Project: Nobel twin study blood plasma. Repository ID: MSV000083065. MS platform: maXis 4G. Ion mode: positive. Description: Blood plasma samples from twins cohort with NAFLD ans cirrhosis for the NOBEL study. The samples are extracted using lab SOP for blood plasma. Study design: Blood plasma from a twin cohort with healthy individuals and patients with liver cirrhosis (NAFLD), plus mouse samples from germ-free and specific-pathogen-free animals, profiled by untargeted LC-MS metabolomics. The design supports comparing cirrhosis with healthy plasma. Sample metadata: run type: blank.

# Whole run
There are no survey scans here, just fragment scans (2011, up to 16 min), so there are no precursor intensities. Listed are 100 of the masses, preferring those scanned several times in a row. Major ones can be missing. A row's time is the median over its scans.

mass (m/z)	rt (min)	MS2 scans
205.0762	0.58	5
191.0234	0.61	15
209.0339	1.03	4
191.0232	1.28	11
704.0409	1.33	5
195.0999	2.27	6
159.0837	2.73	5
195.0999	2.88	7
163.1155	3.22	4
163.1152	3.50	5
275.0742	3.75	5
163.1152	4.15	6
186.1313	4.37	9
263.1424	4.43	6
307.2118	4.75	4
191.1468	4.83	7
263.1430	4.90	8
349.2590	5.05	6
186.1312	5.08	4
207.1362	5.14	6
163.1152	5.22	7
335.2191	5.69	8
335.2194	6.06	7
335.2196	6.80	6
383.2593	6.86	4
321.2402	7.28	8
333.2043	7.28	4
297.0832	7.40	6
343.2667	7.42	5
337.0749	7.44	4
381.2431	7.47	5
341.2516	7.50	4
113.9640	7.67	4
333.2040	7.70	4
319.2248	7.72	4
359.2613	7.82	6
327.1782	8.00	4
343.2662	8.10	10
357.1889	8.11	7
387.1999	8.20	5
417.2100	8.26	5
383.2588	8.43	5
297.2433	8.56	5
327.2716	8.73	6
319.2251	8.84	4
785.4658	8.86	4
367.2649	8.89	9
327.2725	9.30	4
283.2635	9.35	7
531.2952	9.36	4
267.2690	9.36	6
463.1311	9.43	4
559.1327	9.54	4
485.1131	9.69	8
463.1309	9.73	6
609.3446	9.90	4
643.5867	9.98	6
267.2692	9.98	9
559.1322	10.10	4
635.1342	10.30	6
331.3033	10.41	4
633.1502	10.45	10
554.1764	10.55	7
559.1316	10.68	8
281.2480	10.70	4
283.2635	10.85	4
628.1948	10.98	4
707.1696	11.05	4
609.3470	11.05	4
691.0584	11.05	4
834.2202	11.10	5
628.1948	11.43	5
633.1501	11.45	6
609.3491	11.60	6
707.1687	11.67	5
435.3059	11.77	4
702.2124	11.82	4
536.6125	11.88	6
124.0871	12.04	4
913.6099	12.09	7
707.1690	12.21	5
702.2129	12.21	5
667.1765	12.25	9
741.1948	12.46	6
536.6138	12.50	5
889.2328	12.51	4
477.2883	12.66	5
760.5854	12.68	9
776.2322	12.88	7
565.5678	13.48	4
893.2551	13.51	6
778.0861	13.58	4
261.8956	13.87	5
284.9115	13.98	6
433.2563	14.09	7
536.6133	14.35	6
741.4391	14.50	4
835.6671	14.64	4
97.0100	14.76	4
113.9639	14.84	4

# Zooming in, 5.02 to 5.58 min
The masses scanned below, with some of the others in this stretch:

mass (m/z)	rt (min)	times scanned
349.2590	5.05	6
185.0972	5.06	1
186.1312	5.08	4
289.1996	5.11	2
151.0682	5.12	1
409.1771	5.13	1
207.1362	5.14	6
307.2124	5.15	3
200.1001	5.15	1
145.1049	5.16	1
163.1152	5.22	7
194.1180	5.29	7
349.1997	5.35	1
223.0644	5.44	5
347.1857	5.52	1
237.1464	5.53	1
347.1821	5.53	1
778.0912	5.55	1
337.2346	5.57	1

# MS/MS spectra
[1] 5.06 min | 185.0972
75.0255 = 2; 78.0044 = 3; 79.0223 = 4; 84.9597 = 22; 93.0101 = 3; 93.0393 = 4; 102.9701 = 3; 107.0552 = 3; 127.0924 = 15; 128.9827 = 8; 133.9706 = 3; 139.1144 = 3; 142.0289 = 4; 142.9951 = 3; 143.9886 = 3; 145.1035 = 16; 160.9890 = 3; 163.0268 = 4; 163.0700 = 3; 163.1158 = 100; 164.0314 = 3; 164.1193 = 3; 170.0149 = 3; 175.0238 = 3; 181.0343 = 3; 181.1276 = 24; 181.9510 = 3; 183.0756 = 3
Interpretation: Composition C13H13O+; not identified further. A better scan would help confirm this. Much of the strong signal is not assigned to this ion.

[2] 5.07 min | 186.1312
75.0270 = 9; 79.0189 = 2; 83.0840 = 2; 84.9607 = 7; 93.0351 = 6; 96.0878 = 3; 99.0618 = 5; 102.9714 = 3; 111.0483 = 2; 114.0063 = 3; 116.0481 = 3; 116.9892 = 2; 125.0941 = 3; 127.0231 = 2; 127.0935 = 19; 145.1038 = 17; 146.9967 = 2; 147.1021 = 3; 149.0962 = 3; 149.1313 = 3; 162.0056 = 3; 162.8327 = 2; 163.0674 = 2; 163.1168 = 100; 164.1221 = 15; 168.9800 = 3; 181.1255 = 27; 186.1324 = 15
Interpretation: Tentative composition C10H20NS+. May be an in-source fragment. Much of the strong signal is not assigned to this ion.

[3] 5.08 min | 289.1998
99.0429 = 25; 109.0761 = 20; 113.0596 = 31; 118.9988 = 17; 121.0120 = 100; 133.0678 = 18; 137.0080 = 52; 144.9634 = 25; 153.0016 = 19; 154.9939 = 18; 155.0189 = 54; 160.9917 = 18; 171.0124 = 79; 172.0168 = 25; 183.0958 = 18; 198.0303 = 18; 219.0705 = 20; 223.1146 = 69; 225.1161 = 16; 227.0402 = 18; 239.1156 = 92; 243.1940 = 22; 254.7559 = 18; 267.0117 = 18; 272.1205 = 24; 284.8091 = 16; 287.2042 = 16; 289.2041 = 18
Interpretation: Tentative composition C15H29O5+. A better scan would help confirm this. Much of the strong signal is not assigned to this ion.

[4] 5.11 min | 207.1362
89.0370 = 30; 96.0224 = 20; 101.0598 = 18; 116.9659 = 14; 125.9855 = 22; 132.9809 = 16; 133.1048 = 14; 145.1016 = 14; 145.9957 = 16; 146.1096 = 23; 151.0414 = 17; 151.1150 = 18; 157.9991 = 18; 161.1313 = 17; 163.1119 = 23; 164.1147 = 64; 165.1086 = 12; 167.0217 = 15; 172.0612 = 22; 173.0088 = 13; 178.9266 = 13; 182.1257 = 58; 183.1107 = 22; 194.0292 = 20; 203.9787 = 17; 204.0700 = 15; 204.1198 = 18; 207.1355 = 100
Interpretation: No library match. Formula: undetermined. Neutral losses: CH2O2 to 161.1313. Small ions: 163.1119 C11H15O+, 101.0598 C5H9O2+.

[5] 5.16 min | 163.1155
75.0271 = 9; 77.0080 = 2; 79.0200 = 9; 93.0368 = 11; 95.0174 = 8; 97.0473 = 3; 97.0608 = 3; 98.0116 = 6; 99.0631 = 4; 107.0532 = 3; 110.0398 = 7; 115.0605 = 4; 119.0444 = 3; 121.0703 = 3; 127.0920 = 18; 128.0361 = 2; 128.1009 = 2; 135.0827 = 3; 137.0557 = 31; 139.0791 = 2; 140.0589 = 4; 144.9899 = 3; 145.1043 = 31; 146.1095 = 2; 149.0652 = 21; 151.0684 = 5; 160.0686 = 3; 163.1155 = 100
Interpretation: Tentative composition C8H19OS+. The call may need more than this one scan.

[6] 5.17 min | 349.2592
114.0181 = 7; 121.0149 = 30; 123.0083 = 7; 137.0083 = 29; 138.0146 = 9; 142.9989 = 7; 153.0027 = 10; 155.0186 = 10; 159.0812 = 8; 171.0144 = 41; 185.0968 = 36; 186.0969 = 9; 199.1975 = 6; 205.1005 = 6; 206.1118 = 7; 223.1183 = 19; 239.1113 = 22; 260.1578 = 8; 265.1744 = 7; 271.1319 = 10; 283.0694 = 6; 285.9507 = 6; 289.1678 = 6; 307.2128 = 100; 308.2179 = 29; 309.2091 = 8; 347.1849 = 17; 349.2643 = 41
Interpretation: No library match. Formula: undetermined. Neutral losses: C3H6 to 307.2128. Small ions: 114.0181 C4H4NO3+.

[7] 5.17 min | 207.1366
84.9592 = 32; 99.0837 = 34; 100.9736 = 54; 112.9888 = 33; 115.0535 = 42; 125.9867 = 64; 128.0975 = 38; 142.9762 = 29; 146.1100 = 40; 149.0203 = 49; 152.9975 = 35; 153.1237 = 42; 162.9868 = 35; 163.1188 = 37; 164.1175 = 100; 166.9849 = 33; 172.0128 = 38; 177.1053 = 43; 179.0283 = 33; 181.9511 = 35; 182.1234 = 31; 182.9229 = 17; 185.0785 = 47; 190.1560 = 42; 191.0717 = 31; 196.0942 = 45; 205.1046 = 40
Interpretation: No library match. Formula: undetermined. Small ions: 164.1175 C9H14N3+.

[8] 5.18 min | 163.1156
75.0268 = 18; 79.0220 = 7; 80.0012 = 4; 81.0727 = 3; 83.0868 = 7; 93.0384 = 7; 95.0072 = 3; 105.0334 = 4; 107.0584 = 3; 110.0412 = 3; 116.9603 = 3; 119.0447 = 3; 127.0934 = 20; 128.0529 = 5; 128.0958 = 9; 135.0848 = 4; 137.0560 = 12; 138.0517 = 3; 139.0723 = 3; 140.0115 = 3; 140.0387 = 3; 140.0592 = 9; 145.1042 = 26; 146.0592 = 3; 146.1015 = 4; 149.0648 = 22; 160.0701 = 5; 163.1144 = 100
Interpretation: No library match. Formula: undetermined. Neutral losses: H2O to 145.1042, C2H4 to 135.0848, 2 H2O to 127.0934.

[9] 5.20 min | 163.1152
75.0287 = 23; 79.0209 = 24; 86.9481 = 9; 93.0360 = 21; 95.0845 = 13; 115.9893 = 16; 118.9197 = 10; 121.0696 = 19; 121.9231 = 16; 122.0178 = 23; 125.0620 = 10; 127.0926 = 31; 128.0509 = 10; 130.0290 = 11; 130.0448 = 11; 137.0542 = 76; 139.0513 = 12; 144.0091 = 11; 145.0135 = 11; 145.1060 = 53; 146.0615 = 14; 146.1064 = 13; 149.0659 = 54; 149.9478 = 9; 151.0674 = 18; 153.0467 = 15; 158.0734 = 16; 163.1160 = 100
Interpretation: Tentative composition C8H19OS+. The call may need more than this one scan. Much of the strong signal is not assigned to this ion.

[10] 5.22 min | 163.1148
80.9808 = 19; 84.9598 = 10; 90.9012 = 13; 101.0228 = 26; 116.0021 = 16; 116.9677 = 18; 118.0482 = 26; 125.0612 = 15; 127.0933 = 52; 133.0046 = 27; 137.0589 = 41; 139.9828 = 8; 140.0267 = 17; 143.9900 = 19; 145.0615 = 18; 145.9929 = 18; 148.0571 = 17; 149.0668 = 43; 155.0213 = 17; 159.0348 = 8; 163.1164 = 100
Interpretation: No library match. Formula: undetermined. Neutral losses: 2 H2O to 127.0933.

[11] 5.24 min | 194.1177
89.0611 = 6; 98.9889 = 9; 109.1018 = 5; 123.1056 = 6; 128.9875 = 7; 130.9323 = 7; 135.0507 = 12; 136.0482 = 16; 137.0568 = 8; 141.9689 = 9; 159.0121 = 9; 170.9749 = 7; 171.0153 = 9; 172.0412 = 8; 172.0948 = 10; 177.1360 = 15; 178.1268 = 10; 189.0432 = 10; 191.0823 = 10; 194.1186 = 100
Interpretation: Tentative composition C11H16NO2+. A better scan would help confirm this.

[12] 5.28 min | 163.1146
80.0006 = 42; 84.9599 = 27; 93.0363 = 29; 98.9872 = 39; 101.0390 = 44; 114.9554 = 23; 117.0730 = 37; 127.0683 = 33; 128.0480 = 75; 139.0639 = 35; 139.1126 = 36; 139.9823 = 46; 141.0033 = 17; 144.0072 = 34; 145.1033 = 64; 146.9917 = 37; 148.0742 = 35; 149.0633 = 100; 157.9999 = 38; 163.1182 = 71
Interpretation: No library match. Formula: undetermined. Neutral losses: H2O to 145.1033, C2H6O to 117.0730.

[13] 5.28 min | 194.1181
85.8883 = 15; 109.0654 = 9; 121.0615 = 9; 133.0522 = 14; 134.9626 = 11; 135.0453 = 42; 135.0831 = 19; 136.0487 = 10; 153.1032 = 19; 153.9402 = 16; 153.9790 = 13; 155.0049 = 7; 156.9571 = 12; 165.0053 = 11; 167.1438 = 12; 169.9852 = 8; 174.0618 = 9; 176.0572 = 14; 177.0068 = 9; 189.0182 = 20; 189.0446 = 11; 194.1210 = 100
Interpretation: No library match. Formula: undetermined. Neutral losses: C3H9N to 135.0453. Small ions: 109.0654 C7H9O+.

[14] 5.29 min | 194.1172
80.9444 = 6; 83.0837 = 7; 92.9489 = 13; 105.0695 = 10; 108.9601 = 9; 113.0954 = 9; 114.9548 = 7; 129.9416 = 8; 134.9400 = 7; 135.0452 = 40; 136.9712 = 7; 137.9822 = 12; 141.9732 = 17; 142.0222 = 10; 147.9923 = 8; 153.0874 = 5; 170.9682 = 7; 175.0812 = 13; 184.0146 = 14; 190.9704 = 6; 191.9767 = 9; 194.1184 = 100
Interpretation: Tentative composition C11H16NO2+.

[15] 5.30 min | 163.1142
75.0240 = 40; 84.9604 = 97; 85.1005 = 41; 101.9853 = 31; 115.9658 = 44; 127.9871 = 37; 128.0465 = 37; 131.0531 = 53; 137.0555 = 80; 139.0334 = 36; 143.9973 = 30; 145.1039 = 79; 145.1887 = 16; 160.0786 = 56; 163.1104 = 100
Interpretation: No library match. Formula: undetermined. Neutral losses: H2O to 145.1039. Small ions: 85.1005 C6H13+.

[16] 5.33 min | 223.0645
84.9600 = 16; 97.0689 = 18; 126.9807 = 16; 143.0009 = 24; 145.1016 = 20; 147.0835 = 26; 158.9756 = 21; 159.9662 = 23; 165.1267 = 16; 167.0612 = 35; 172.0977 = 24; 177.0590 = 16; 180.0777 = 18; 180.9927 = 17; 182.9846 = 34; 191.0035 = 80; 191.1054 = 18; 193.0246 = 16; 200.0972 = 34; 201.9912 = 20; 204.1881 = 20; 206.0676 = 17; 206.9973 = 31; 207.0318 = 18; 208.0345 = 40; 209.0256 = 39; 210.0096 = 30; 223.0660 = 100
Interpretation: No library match. Formula: undetermined. Neutral losses: CH2O2 to 177.0590.

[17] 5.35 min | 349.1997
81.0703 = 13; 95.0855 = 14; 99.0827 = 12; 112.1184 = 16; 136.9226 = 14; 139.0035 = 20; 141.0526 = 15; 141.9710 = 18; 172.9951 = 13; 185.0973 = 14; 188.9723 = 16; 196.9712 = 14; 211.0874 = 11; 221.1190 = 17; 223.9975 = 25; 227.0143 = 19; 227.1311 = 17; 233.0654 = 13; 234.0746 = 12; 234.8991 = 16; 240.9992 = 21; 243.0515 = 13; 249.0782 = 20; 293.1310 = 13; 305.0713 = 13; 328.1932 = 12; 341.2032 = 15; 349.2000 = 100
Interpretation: Tentative composition C18H30NaO5+. The call may need more than this one scan. Much of the strong signal is not assigned to this ion.

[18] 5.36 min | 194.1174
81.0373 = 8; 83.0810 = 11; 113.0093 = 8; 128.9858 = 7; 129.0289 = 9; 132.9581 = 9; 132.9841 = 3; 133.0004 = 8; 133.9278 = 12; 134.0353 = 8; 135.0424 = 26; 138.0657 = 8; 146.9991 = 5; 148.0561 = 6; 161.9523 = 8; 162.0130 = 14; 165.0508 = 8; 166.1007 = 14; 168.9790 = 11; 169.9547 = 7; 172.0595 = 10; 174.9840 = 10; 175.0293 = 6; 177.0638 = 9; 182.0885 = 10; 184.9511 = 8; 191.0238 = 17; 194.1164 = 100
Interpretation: Tentative composition C11H16NO2+.

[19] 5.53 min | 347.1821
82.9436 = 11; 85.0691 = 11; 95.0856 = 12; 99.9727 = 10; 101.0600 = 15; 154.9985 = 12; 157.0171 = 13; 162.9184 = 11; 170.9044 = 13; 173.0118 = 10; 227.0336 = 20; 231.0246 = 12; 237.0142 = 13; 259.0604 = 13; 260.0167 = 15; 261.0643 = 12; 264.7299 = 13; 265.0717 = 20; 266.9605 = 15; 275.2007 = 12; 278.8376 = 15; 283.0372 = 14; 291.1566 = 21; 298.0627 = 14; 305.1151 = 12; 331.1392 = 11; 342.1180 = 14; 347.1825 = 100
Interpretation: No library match. Formula: undetermined. Small ions: 101.0600 C5H9O2+, 95.0856 C7H11+.

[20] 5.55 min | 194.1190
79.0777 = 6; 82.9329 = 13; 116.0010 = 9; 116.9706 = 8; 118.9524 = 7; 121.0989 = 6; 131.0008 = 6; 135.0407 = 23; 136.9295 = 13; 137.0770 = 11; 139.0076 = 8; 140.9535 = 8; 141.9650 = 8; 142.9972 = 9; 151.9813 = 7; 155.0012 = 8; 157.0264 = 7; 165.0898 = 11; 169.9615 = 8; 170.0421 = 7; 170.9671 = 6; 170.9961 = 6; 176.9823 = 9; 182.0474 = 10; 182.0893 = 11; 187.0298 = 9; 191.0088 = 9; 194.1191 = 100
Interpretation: Reads as inorganic or metal-containing ion. A better scan would help confirm this.

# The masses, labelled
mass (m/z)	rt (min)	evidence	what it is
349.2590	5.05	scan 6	no label
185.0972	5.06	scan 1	probably C13H13O+ (the spectrum may be mixed)
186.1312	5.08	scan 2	tentatively C10H20NS+ (the spectrum may be mixed)
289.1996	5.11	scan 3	tentatively C15H29O5+ (the spectrum may be mixed)
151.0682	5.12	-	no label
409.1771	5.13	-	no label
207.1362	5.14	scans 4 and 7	no label
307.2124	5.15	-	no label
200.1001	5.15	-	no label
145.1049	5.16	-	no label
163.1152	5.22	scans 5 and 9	tentatively C8H19OS+
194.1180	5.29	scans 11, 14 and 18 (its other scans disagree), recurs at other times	tentatively C11H16NO2+ (perhaps background, or a peak's tail)
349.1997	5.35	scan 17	tentatively C18H30NaO5+ (the spectrum may be mixed)
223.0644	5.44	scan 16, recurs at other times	no label (perhaps background, or a peak's tail)
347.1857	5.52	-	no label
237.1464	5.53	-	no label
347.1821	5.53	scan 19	no label
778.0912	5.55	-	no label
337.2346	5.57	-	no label